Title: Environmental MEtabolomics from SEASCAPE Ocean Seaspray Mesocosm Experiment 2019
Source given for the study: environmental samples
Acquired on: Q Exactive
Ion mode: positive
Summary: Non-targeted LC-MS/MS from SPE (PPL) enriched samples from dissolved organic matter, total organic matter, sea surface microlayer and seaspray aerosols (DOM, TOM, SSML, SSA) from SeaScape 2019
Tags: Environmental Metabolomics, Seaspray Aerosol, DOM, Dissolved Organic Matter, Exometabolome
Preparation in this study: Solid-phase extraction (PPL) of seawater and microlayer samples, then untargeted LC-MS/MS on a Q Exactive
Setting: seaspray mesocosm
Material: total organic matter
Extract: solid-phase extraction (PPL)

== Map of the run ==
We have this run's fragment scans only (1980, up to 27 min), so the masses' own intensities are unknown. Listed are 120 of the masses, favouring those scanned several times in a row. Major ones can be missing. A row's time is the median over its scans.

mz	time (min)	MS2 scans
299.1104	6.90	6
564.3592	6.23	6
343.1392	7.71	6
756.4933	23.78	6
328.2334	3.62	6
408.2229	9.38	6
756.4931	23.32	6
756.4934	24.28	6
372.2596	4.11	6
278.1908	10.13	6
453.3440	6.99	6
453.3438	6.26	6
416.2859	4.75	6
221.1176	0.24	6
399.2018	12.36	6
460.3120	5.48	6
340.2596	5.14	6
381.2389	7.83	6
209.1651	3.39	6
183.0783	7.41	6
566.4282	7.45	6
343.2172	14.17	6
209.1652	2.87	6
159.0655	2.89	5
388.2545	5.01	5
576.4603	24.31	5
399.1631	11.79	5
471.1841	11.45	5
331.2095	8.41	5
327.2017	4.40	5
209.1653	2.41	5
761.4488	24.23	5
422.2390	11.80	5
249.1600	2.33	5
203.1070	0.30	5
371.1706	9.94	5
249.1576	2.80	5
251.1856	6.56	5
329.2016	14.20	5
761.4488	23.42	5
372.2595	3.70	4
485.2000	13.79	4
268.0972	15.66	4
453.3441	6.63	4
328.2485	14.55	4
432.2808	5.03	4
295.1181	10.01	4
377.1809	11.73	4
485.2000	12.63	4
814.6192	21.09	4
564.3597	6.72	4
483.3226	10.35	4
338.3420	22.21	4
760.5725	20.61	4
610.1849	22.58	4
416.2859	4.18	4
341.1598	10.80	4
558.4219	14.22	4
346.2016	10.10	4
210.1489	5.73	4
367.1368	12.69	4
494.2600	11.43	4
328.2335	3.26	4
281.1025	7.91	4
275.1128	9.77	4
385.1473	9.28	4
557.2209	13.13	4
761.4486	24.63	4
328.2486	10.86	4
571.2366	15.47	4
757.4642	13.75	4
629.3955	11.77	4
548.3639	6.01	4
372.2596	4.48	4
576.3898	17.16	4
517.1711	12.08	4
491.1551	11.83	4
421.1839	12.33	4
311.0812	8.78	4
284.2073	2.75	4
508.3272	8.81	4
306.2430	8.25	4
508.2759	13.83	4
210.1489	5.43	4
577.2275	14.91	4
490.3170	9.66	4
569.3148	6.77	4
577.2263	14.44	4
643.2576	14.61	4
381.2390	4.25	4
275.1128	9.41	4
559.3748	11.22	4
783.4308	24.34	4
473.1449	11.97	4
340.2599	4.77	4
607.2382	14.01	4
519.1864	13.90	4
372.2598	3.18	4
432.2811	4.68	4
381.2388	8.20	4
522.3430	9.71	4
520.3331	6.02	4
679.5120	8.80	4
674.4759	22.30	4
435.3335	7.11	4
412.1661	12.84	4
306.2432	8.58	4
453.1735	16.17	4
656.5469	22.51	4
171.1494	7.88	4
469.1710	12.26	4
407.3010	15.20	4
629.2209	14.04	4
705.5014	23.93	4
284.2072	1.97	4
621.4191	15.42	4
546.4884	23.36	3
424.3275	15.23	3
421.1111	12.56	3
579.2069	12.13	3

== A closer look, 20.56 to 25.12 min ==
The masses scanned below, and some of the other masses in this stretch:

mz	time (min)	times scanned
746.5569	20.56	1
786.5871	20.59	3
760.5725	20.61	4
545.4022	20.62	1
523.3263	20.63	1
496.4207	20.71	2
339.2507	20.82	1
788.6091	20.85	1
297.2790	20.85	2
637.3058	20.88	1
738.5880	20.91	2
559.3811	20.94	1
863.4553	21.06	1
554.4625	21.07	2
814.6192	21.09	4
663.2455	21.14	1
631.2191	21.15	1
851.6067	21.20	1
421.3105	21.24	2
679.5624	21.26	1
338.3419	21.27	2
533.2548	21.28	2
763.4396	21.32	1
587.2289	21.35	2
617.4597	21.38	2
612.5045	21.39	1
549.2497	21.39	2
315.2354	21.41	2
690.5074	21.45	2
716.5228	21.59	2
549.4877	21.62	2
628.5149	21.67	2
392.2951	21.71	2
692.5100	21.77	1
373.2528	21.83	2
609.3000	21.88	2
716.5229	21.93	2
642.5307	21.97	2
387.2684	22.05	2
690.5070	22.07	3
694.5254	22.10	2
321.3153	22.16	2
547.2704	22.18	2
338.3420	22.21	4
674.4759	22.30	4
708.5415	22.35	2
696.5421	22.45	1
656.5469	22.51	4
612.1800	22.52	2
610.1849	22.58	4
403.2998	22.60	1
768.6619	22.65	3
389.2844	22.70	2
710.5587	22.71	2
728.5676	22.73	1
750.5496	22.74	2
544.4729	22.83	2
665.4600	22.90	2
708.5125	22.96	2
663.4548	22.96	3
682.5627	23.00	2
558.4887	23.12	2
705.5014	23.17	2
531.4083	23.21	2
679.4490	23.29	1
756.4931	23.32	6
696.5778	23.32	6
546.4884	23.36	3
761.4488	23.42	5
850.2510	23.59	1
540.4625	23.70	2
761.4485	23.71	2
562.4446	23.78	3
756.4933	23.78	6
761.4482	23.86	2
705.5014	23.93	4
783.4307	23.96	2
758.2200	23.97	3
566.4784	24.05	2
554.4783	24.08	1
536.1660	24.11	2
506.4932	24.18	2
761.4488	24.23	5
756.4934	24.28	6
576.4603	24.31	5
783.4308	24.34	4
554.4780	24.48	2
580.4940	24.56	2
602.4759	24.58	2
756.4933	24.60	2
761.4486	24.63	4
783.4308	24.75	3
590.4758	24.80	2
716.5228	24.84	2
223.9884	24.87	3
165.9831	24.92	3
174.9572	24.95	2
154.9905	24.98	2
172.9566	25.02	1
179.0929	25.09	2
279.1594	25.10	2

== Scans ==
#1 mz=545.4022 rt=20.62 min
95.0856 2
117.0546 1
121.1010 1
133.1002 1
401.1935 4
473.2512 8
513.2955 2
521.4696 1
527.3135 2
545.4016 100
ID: Tentative composition C28H58NaO8+. Another ion of the same compound would help confirm this.

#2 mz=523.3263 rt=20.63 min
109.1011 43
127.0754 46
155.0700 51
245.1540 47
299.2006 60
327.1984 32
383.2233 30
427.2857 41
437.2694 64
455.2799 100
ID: Likely formula C29H46O8 ([M+H]+, ion C29H47O8+). Estimated probability 0.75.
Fragment ions: 109.1011 C8H13+; 127.0754 C7H11O2+; 155.0700 C8H11O3+; 245.1540 C16H21O2+; 299.2006 C20H27O2+; 427.2857 C27H39O4+; 437.2694 C28H37O4+; 455.2799 C28H39O5+

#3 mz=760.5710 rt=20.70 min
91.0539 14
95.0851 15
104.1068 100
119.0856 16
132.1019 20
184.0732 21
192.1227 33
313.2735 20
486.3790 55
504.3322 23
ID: Likely formula C45H77NO8 ([M+H]+, ion C45H78NO8+). Estimated probability 0.72. Class: Glycerolipids.
Fragment ions: 91.0539 C7H7+; 95.0851 C7H11+; 104.1068 C5H14NO+; 119.0856 C9H11+; 132.1019 C6H14NO2+; 192.1227 C8H18NO4+; 313.2735 C19H37O3+; 486.3790 C27H52NO6+; 504.3322 C29H46NO6+

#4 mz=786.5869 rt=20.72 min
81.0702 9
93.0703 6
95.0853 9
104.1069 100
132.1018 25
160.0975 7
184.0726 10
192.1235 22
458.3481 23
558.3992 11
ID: Tentative composition C47H80NO8+.
Fragment ions: 81.0702 C6H9+; 93.0703 C7H9+; 95.0853 C7H11+; 104.1069 C5H14NO+; 132.1018 C6H14NO2+; 160.0975 C7H14NO3+; 192.1235 C8H18NO4+; 458.3481 C25H48NO6+; 558.3992 C30H56NO8+

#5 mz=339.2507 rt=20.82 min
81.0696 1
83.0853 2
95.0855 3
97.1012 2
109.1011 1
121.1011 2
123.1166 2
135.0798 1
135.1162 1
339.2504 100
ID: [M+Na]+ of C18H36O4; a weak lead is 9,10-Dihydroxystearic acid, CCCCCCCCC(O)C(O)CCCCCCCC(=O)O or something close to it. This scan alone may not settle the call. Estimated probability 0.57.
Fragment ions: 81.0696 C6H9+; 83.0853 C6H11+; 95.0855 C7H11+; 97.1012 C7H13+; 109.1011 C8H13+; 121.1011 C9H13+; 123.1166 C9H15+; 135.0798 C9H11O+; 135.1162 C10H15+; 339.2504 C18H36NaO4+ (precursor)

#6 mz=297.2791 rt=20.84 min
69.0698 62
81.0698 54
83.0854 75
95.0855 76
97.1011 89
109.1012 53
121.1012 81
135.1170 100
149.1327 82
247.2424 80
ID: Likely formula C19H36O2 ([M+H]+, ion C19H37O2+). Estimated probability 0.84. Class: Fatty Acyls.
Fragment ions: 69.0698 C5H9+; 81.0698 C6H9+; 83.0854 C6H11+; 95.0855 C7H11+; 97.1011 C7H13+; 109.1012 C8H13+; 121.1012 C9H13+; 135.1170 C10H15+; 149.1327 C11H17+; 247.2424 C18H31+

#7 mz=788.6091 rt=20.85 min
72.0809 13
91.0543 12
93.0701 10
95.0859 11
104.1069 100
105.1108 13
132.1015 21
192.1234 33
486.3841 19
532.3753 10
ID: Tentative composition C40H86NO13+. This scan alone may not settle the call. Estimated probability 0.79.
Fragment ions: 91.0543 C7H7+; 93.0701 C7H9+; 95.0859 C7H11+; 192.1234 C8H18NO4+

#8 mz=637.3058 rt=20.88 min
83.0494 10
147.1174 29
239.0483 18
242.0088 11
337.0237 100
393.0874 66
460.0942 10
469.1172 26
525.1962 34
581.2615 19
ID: Tentatively CC(C)(C)c1ccc(OP2(=O)OCC3(CO2)COP(=O)(Oc2ccc(C(C)(C)C)cc2C(C)(C)C)OC3)c(C(C)(C)C)c1 (C33H50O8P2, [M+H]+). This scan alone may not settle the call. Estimated probability 0.60.
Fragment ions: 83.0494 C5H7O+; 147.1174 C11H15+; 337.0237 C11H15O8P2+; 393.0874 C15H23O8P2+; 469.1172 C21H27O8P2+
Structure candidates for C33H50O8P2 [M+H]+, most likely first: CC(C)(C)c1ccc(OP2(=O)OCC3(CO2)COP(=O)(Oc2ccc(C(C)(C)C)cc2C(C)(C)C)OC3)c(C(C)(C)C)c1 0.60; other 0.40

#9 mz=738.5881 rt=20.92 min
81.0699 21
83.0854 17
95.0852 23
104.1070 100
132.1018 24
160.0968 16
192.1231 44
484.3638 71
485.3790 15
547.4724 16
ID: Formula candidates: C43H80NO8+ 0.89. The first would be C43H79NO8 as [M+H]+. Under C43H80NO8+: fragment formulas: 547.4724 C35H63O4+, 484.3638 C27H50NO6+, 192.1231 C8H18NO4+, 160.0968 C7H14NO3+, 132.1018 C6H14NO2+, 104.1070 C5H14NO+, 95.0852 C7H11+, 83.0854 C6H11+, 81.0699 C6H9+.

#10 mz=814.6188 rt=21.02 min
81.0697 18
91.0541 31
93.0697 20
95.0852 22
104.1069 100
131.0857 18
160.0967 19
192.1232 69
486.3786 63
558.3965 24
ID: Fragments with one fitting formula: 160.0967 C7H14NO3+, 131.0857 C10H11+, 104.1069 C5H14NO+, 95.0852 C7H11+, 93.0697 C7H9+, 91.0541 C7H7+, 81.0697 C6H9+.

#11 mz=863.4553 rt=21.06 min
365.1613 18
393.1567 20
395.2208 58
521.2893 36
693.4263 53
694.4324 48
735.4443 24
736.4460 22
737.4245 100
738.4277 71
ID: Composition C47H68NaO13+; not identified further. Another ion of the same compound would help confirm this.

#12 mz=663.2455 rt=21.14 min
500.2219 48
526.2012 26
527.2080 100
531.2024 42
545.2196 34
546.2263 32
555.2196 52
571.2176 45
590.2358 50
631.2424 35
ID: Losses from the precursor: C5H8O4 to 531.2024.

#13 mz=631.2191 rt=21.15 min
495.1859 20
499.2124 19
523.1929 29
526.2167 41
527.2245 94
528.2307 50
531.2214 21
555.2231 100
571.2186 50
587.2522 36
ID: Tentative composition C36H31N4O7+. This scan alone may not settle the call.

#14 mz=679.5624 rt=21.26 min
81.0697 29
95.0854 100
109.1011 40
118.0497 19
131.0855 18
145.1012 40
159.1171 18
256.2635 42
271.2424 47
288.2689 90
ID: Formula candidates: C40H75N2O6+ 0.57. Under C40H75N2O6+: fragment formulas: 288.2689 C20H34N+, 271.2424 C20H31+, 256.2635 C16H34NO+, 159.1171 C12H15+, 145.1012 C11H13+, 131.0855 C10H11+, 118.0497 C4H8NO3+, 109.1011 C8H13+, 95.0854 C7H11+, 81.0697 C6H9+.

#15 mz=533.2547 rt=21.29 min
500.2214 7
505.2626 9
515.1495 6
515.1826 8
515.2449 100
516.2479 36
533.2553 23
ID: Tentative composition C33H33N4O3+. Estimated probability 0.60.
Fragment ions: 515.2449 C33H31N4O2+ (H2O lost); 533.2553 C33H33N4O3+ (precursor)

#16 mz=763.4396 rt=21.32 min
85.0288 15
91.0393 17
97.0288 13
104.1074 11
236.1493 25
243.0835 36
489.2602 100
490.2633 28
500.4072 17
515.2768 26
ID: Fragments with one fitting formula: 104.1074 C5H14NO+, 97.0288 C5H5O2+, 91.0393 C3H7O3+, 85.0288 C4H5O2+.

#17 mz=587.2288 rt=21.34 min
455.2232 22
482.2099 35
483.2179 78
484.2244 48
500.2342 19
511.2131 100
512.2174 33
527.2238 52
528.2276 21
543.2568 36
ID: Tentative composition C35H31N4O5+. Estimated probability 0.51.
Fragment ions: 500.2342 C33H30N3O2+ (C2HNO3 lost); 511.2131 C33H27N4O2+ (C2H4O3 lost)

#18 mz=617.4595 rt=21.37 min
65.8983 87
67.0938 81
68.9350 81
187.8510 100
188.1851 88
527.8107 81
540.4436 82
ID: Composition C32H66NaO9+; not identified further. Another ion of the same compound would help confirm this.

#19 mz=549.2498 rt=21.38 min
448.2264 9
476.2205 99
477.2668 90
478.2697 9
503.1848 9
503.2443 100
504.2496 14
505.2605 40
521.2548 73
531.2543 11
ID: Tentative composition C33H33N4O4+. Estimated probability 0.58.
Fragment ions: 448.2264 C31H30NO2+; 476.2205 C30H28N4O2+•; 477.2668 C31H33N4O+ (C2O3 lost); 503.2443 C32H31N4O2+ (CH2O2 lost); 505.2605 C32H33N4O2+ (CO2 lost); 521.2548 C32H33N4O3+ (CO lost)
Structure candidates for C33H32N4O4 [M+H]+, most likely first: C=Cc1c(C)c2cc3nc4c5c6[nH]c(cc7nc(cc1[nH]2)C(C)=C7CC)c(C)c6C(=O)OC5(O)C(=O)CCC4C3C 0.09; C=CC1=C(C)c2cc3[nH]c(c4c5[nH]c(cc6nc(cc1n2)C(C)=C6CC)c(C)c5C(=O)OC4=O)C(CCC=O)C3C (in silico) 0.05; other 0.86

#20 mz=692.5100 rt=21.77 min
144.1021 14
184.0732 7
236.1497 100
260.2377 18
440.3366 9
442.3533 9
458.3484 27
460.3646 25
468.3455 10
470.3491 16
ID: Formula candidates: C40H70NO8+ 0.79. The first would be C40H69NO8 as [M+H]+. Under C40H70NO8+: assigned ions: 470.3491 C26H48NO6+, 460.3646 C25H50NO6+, 458.3484 C25H48NO6+, 442.3533 C25H48NO5+, 440.3366 C25H46NO5+, 260.2377 C18H30N+, 236.1497 C10H22NO5+, 144.1021 C7H14NO2+.

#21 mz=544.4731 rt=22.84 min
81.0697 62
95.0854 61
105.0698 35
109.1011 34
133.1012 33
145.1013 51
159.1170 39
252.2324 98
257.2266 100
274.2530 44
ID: Composition C35H62NO3+; not identified further. Estimated probability 0.97.
Fragment ions: 81.0697 C6H9+; 95.0854 C7H11+; 105.0698 C8H9+; 109.1011 C8H13+; 133.1012 C10H13+; 145.1013 C11H13+; 159.1170 C12H15+; 252.2324 C16H30NO+; 257.2266 C19H29+; 274.2530 C19H32N+

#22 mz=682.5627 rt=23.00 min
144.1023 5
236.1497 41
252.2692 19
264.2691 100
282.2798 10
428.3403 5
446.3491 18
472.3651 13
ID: Fragments are those of a DGTS or DGTA betaine lipid. Mass fits DGTS 30:1, C40H75NO7, as [M+H]+. Sum composition; the individual chains are not resolved.
Fragment ions: 144.1023 C7H14NO2+; 236.1497 C10H22NO5+; 252.2692 C17H34N+; 264.2691 C18H34N+; 282.2798 C18H36NO+; 446.3491 C24H48NO6+; 472.3651 C26H50NO6+

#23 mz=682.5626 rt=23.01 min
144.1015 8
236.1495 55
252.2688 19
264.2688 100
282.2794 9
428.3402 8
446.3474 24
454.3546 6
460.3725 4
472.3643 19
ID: DGTS or DGTA betaine lipid; DGTS 30:1; C40H75NO7; [M+H]+.
Fragment ions: 144.1015 C7H14NO2+; 236.1495 C10H22NO5+; 252.2688 C17H34N+; 264.2688 C18H34N+; 282.2794 C18H36NO+; 446.3474 C24H48NO6+; 454.3546 C26H48NO5+; 472.3643 C26H50NO6+

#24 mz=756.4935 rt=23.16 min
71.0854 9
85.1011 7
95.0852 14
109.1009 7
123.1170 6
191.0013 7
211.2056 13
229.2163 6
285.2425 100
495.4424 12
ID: Fragments are those of a sulfoquinovosyldiacylglycerol. Mass fits SQDG 14:0_14:0, C37H70O12S, as [M+NH4]+.
Fragment ions: 71.0854 C5H11+; 85.1011 C6H13+; 95.0852 C7H11+; 109.1009 C8H13+; 123.1170 C9H15+; 191.0013 C6H7O5S+; 211.2056 C14H27O+; 229.2163 C14H29O2+; 285.2425 C17H33O3+; 495.4424 C31H59O4+

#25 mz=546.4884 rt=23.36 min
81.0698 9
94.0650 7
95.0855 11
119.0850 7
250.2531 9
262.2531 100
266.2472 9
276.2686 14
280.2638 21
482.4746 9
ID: Likely formula C35H63NO3 ([M+H]+, ion C35H64NO3+). Estimated probability 0.90.
Fragment ions: 81.0698 C6H9+; 94.0650 C6H8N+; 95.0855 C7H11+; 119.0850 C9H11+; 250.2531 C17H32N+; 262.2531 C18H32N+; 266.2472 C17H32NO+; 276.2686 C19H34N+; 280.2638 C18H34NO+

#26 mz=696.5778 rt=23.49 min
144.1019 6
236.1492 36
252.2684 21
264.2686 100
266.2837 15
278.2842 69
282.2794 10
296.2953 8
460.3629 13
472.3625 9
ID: [M+H]+ of DGTS 31:1, C41H77NO7 (rule-based lipid annotation).
Fragment ions: 144.1019 C7H14NO2+; 236.1492 C10H22NO5+; 252.2684 C17H34N+; 264.2686 C18H34N+; 266.2837 C18H36N+; 278.2842 C19H36N+; 282.2794 C18H36NO+; 296.2953 C19H38NO+; 460.3629 C25H50NO6+; 472.3625 C26H50NO6+

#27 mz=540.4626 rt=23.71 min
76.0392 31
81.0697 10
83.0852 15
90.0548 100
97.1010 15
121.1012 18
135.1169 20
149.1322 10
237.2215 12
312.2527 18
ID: Composition C32H62NO5+; not identified further. Estimated probability 1.00. Class: Carboxylic acids and derivatives.
Fragment ions: 76.0392 C2H6NO2+; 81.0697 C6H9+; 83.0852 C6H11+; 90.0548 C3H8NO2+; 97.1010 C7H13+; 121.1012 C9H13+; 135.1169 C10H15+; 149.1322 C11H17+; 237.2215 C16H29O+; 312.2527 C18H34NO3+

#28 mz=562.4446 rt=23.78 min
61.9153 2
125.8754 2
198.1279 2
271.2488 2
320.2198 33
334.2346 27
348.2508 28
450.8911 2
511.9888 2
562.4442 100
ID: Likely formula C32H61NO5 ([M+Na]+, ion C32H61NNaO5+). Estimated probability 0.91. Class: Carboxylic acids and derivatives.
Fragment ions: 198.1279 C14H16N+; 320.2198 C17H31NNaO3+; 334.2346 C18H33NNaO3+; 348.2508 C19H35NNaO3+; 562.4442 C32H61NNaO5+ (precursor)
Structure candidates for C32H61NO5 [M+Na]+, most likely first: 2-(8-tetradecanoyloxyhexadecanoylamino)acetic acid, CCCCCCCCCCCCCC(=O)OC(CCCCCCCC)CCCCCCC(=O)NCC(=O)O 0.14; CC(C)CCCCCCCCCCC(=O)OC(CCCCCCCCCCC(C)C)CC(=O)NCC(=O)O 0.07; CCCCCCCCCCCCCC(=O)OC(CCCCCCCCCCCCC)CC(=O)NCC(=O)O (in silico) 0.06; other 0.73

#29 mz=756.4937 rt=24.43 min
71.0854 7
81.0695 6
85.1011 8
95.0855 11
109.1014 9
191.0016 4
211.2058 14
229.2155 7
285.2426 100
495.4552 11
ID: Probably SQDG 28:0, C37H70O12S, as [M+NH4]+. Estimated probability 0.75.
Fragment ions: 71.0854 C5H11+; 81.0695 C6H9+; 85.1011 C6H13+; 95.0855 C7H11+; 109.1014 C8H13+; 191.0016 C6H7O5S+; 211.2058 C14H27O+; 229.2155 C14H29O2+; 285.2426 C17H33O3+; 495.4552 C35H59O+

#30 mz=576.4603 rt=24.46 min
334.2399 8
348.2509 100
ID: Likely formula C33H63NO5 ([M+Na]+, ion C33H63NNaO5+). Estimated probability 0.93. Class: Carboxylic acids and derivatives. This scan alone may not settle the call.
Fragment ions: 348.2509 C19H35NNaO3+
Structure candidates for C33H63NO5 [M+Na]+, most likely first: Topostin B-553, CCCCCCCCCCCCCC(CC(=O)NCC(=O)O)OC(=O)CCCCCCCCCCCC(C)C 0.26; NAGly 15:0/16:0, CCCCCCCCCCCCCCC(=O)OC(CCCCCCCC)CCCCCCC(=O)NCC(=O)O 0.24; CC(C)CCCCCCCCCCCC(=O)OC(CCCCCCCCCCC(C)C)CC(=O)NCC(=O)O 0.07; CC(C)CCCCCCCCCCCC(CC(=O)NCC(=O)O)OC(=O)CCCCCCCCCCC(C)C 0.05; other 0.38

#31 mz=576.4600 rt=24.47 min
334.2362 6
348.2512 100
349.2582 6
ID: Likely formula C33H63NO5 ([M+Na]+, ion C33H63NNaO5+). Estimated probability 0.97. Class: Carboxylic acids and derivatives.
Fragment ions: 334.2362 C18H33NNaO3+; 348.2512 C19H35NNaO3+
Structure candidates for C33H63NO5 [M+Na]+, most likely first: CC(C)CCCCCCCCCCCC(CC(=O)NCC(=O)O)OC(=O)CCCCCCCCCCC(C)C 0.19; 2-(9-tetradecanoyloxyheptadecanoylamino)acetic acid, CCCCCCCCCCCCCC(=O)OC(CCCCCCCC)CCCCCCCC(=O)NCC(=O)O 0.09; CCCCCCCCCCCCCC(=O)OC(CCCCCCCCCCCC(C)C)CC(=O)NCC(=O)O 0.04; other 0.68

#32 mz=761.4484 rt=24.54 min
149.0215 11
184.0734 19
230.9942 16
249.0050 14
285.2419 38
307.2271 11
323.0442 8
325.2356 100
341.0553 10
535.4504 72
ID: Likely formula C37H70O12S ([M+Na]+, ion C37H70NaO12S+). Estimated probability 0.87. Class: Glycerolipids. This scan alone may not settle the call.
Fragment ions: 149.0215 C6H6NaO3+; 230.9942 C6H8NaO6S+; 249.0050 C6H10NaO7S+; 285.2419 C17H33O3+; 307.2271 C19H31O3+; 323.0442 C11H15O9S+; 325.2356 C17H34NaO4+

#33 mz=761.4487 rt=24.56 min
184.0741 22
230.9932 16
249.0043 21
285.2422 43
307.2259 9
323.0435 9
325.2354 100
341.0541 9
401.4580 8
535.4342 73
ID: Tentatively the lipid SQDG 28:0 (C37H70O12S, [M+Na]+). Estimated probability 0.51.
Fragment ions: 249.0043 C6H10NaO7S+; 285.2422 C17H33O3+; 323.0435 C11H15O9S+; 325.2354 C17H34NaO4+; 341.0541 C11H17O10S+; 535.4342 C31H60NaO5+

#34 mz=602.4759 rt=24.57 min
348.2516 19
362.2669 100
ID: Tentative composition C35H65NNaO5+. Estimated probability 0.81.
Fragment ions: 348.2516 C19H35NNaO3+; 362.2669 C20H37NNaO3+
Structure candidates for C35H65NO5 [M+Na]+, most likely first: COC(=O)CNC(=O)CC(CCCCCCCCCCCC(C)C)OC(=O)CCC=CCCCCCCCC(C)C 0.12; other 0.88

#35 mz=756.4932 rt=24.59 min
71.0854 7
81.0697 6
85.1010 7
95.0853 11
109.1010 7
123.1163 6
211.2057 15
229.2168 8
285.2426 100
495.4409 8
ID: Elutes with scan 33, and the two masses fit one molecule, C37H70O12S, as [M+Na]+ there and [M+NH4]+ here. Probably SQDG 28:0, C37H70O12S, as [M+NH4]+. Estimated probability 0.87.
Fragment ions: 71.0854 C5H11+; 81.0697 C6H9+; 85.1010 C6H13+; 95.0853 C7H11+; 109.1010 C8H13+; 123.1163 C9H15+; 211.2057 C14H27O+; 229.2168 C14H29O2+; 285.2426 C17H33O3+; 495.4409 C31H59O4+

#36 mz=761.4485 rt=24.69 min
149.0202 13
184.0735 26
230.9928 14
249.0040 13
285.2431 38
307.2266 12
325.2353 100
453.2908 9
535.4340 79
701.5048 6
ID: Comes out with scan 35, and the two masses fit one molecule, C37H70O12S, as [M+NH4]+ there and [M+Na]+ here. Tentatively the lipid SQDG 28:0 (C37H70O12S, [M+Na]+). Estimated probability 0.52.
Fragment ions: 149.0202 C6H6NaO3+; 285.2431 C17H33O3+; 307.2266 C19H31O3+; 325.2353 C17H34NaO4+; 535.4340 C31H60NaO5+

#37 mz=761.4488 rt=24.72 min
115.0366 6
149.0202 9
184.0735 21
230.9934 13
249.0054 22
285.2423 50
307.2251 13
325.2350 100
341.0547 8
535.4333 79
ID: Elutes with scan 35, and the two masses fit one molecule, C37H70O12S, as [M+NH4]+ there and [M+Na]+ here. Tentatively the lipid SQDG 28:0 (C37H70O12S, [M+Na]+). Estimated probability 0.52.
Fragment ions: 115.0366 C3H8NaO3+; 149.0202 C6H6NaO3+; 285.2423 C17H33O3+; 307.2251 C17H32NaO3+; 325.2350 C17H34NaO4+; 341.0547 C11H17O10S+; 535.4333 C31H60NaO5+

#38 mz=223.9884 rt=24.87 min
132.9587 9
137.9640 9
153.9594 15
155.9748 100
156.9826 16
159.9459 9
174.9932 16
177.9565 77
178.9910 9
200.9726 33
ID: Likely inorganic or metal-containing ion. Estimated probability 0.80.

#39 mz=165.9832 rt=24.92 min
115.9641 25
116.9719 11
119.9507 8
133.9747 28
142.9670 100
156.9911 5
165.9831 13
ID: Likely inorganic or metal-containing ion. Estimated probability 0.80.

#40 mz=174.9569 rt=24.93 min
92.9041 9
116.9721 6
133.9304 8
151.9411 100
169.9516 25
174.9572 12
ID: Likely inorganic or metal-containing ion. Estimated probability 0.80.

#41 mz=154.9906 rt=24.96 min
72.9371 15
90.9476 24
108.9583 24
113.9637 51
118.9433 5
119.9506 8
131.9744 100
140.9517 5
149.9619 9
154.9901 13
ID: Likely inorganic or metal-containing ion. Estimated probability 0.80.

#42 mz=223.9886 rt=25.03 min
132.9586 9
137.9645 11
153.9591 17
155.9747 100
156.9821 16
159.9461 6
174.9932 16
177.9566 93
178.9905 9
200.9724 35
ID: Likely inorganic or metal-containing ion. Estimated probability 0.80.

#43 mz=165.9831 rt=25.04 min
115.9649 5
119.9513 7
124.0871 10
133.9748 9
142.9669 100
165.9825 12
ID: Likely inorganic or metal-containing ion. Estimated probability 0.80.

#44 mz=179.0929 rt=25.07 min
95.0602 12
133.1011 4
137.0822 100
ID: Likely formula C8H10N4O ([M+H]+, ion C8H11N4O+). Estimated probability 0.90.
Fragment ions: 95.0602 C5H7N2+ (C3H4N2O lost); 137.0822 C6H9N4+ (C2H2O lost)

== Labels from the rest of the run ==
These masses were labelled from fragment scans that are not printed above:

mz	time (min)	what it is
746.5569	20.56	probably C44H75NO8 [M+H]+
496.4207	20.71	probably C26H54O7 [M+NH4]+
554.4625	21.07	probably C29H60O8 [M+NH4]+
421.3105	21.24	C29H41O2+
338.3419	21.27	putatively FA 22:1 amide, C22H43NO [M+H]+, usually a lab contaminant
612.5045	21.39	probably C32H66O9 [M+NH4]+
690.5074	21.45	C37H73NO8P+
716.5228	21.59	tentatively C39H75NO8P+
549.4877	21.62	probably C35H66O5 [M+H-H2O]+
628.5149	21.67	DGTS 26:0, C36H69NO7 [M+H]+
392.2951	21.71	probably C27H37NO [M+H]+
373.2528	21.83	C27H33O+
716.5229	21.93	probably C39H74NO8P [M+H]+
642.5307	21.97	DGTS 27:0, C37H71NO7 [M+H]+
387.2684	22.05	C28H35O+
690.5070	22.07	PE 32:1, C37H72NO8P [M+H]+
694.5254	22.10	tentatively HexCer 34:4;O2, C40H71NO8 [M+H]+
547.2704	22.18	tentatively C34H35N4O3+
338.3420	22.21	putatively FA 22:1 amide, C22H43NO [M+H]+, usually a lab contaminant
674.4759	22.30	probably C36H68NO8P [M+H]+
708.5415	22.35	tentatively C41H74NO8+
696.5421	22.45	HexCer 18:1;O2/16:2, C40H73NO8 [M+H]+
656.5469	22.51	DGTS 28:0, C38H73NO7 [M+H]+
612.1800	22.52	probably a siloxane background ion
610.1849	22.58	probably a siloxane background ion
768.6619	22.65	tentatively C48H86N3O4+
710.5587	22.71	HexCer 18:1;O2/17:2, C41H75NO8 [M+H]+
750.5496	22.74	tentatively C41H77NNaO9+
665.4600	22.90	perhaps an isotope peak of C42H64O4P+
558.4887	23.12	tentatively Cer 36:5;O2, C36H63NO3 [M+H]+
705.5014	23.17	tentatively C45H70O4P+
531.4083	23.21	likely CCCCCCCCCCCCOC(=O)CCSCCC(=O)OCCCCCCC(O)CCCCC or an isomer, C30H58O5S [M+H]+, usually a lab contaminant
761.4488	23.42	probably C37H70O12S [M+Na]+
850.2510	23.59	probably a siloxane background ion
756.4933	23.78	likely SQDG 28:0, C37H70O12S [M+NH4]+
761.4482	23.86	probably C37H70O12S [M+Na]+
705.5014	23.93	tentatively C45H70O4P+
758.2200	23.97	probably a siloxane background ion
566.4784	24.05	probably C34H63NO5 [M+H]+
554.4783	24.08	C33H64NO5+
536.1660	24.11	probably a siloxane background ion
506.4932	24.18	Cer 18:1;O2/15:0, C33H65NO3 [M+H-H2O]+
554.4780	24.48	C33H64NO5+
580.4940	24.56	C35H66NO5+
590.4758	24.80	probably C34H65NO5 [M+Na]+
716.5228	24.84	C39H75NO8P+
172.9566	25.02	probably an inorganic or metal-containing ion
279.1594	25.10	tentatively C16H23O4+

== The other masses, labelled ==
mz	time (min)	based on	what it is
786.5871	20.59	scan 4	tentatively C47H80NO8+
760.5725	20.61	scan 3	probably C45H77NO8 [M+H]+
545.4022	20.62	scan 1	tentatively C28H58NaO8+
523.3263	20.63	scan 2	probably C29H46O8 [M+H]+
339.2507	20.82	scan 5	tentatively 9,10-Dihydroxystearic acid or an isomer, C18H36O4 [M+Na]+
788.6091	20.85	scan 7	tentatively C40H86NO13+
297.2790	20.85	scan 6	probably C19H36O2 [M+H]+
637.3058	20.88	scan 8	tentatively CC(C)(C)c1ccc(OP2(=O)OCC3(CO2)COP(=O)(Oc2ccc(C(C)(C)C)cc2C(C)(C)C)OC3)c(C(C)(C)C)c1, C33H50O8P2 [M+H]+, usually a lab contaminant
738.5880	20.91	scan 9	unlabelled
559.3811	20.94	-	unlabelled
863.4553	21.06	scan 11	probably C47H68NaO13+
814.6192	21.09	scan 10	unlabelled
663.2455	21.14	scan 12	unlabelled
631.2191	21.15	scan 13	tentatively C36H31N4O7+
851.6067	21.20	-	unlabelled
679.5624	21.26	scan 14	unlabelled
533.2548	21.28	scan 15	tentatively C33H33N4O3+
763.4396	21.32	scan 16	unlabelled
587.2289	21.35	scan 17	tentatively C35H31N4O5+
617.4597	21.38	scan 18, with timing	probably [M+Na]+ of the molecule that gives 612.5045 (C32H66O9)
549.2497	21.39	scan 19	tentatively C33H33N4O4+
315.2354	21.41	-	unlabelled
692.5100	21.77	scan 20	unlabelled
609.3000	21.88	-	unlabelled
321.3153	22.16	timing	probably [M+H-NH3]+ of the molecule that gives 338.3420 (putatively FA 22:1 amide), usually a lab contaminant
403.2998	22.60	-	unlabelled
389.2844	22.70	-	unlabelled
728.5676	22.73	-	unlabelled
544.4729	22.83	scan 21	C35H62NO3+
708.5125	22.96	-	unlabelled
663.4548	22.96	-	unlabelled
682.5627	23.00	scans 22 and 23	DGTS 30:1, C40H75NO7 [M+H]+
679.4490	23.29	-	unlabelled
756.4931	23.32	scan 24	SQDG 14:0_14:0, C37H70O12S [M+NH4]+
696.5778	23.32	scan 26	DGTS 31:1, C41H77NO7 [M+H]+
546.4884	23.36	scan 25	probably C35H63NO3 [M+H]+
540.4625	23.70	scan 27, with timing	probably [M+H]+ of the molecule that gives 562.4446 (C32H61NO5)
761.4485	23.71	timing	probably [M+Na]+ of the molecule that gives 756.4933 (likely SQDG 28:0)
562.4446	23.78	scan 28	probably C32H61NO5 [M+Na]+
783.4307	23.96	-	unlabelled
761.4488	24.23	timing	probably [M+Na]+ of the molecule that gives 756.4934 (likely SQDG 28:0)
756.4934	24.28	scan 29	likely SQDG 28:0, C37H70O12S [M+NH4]+
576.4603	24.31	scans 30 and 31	probably C33H63NO5 [M+Na]+
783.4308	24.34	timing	probably [M+2Na-H]+ of the molecule that gives 756.4934 (likely SQDG 28:0)
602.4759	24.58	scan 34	tentatively C35H65NNaO5+
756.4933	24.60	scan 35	likely SQDG 28:0, C37H70O12S [M+NH4]+
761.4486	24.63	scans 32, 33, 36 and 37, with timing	probably [M+Na]+ of the molecule that gives 756.4933 (likely SQDG 28:0)
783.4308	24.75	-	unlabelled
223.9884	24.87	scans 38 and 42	probably an inorganic or metal-containing ion
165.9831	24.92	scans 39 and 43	probably an inorganic or metal-containing ion
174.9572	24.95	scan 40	probably an inorganic or metal-containing ion
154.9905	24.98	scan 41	probably an inorganic or metal-containing ion
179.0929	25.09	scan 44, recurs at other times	probably C8H10N4O [M+H]+ (perhaps background, or a peak's tail)

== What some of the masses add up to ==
- At 21.39 min, 2 masses probably come from one molecule, C32H66O9: 612.5045 [M+NH4]+ and 617.4597 [M+Na]+.
- At 22.21 min, 2 masses probably come from one molecule, putatively FA 22:1 amide (C22H43NO), usually a lab contaminant: 338.3420 [M+H]+ and 321.3153 [M+H-NH3]+.
- At 23.78 min, 2 masses probably come from one molecule, C32H61NO5: 562.4446 [M+Na]+ and 540.4625 [M+H]+.
- At 23.78 min, 2 masses probably come from one molecule, likely SQDG 28:0 (C37H70O12S): 756.4933 [M+NH4]+ and 761.4485 [M+Na]+.
- At 24.28 min, 3 masses probably come from one molecule, likely SQDG 28:0 (C37H70O12S): 756.4934 [M+NH4]+, 761.4488 [M+Na]+ and 783.4308 [M+2Na-H]+.
- At 24.60 min, 2 masses probably come from one molecule, likely SQDG 28:0 (C37H70O12S): 756.4933 [M+NH4]+ and 761.4486 [M+Na]+.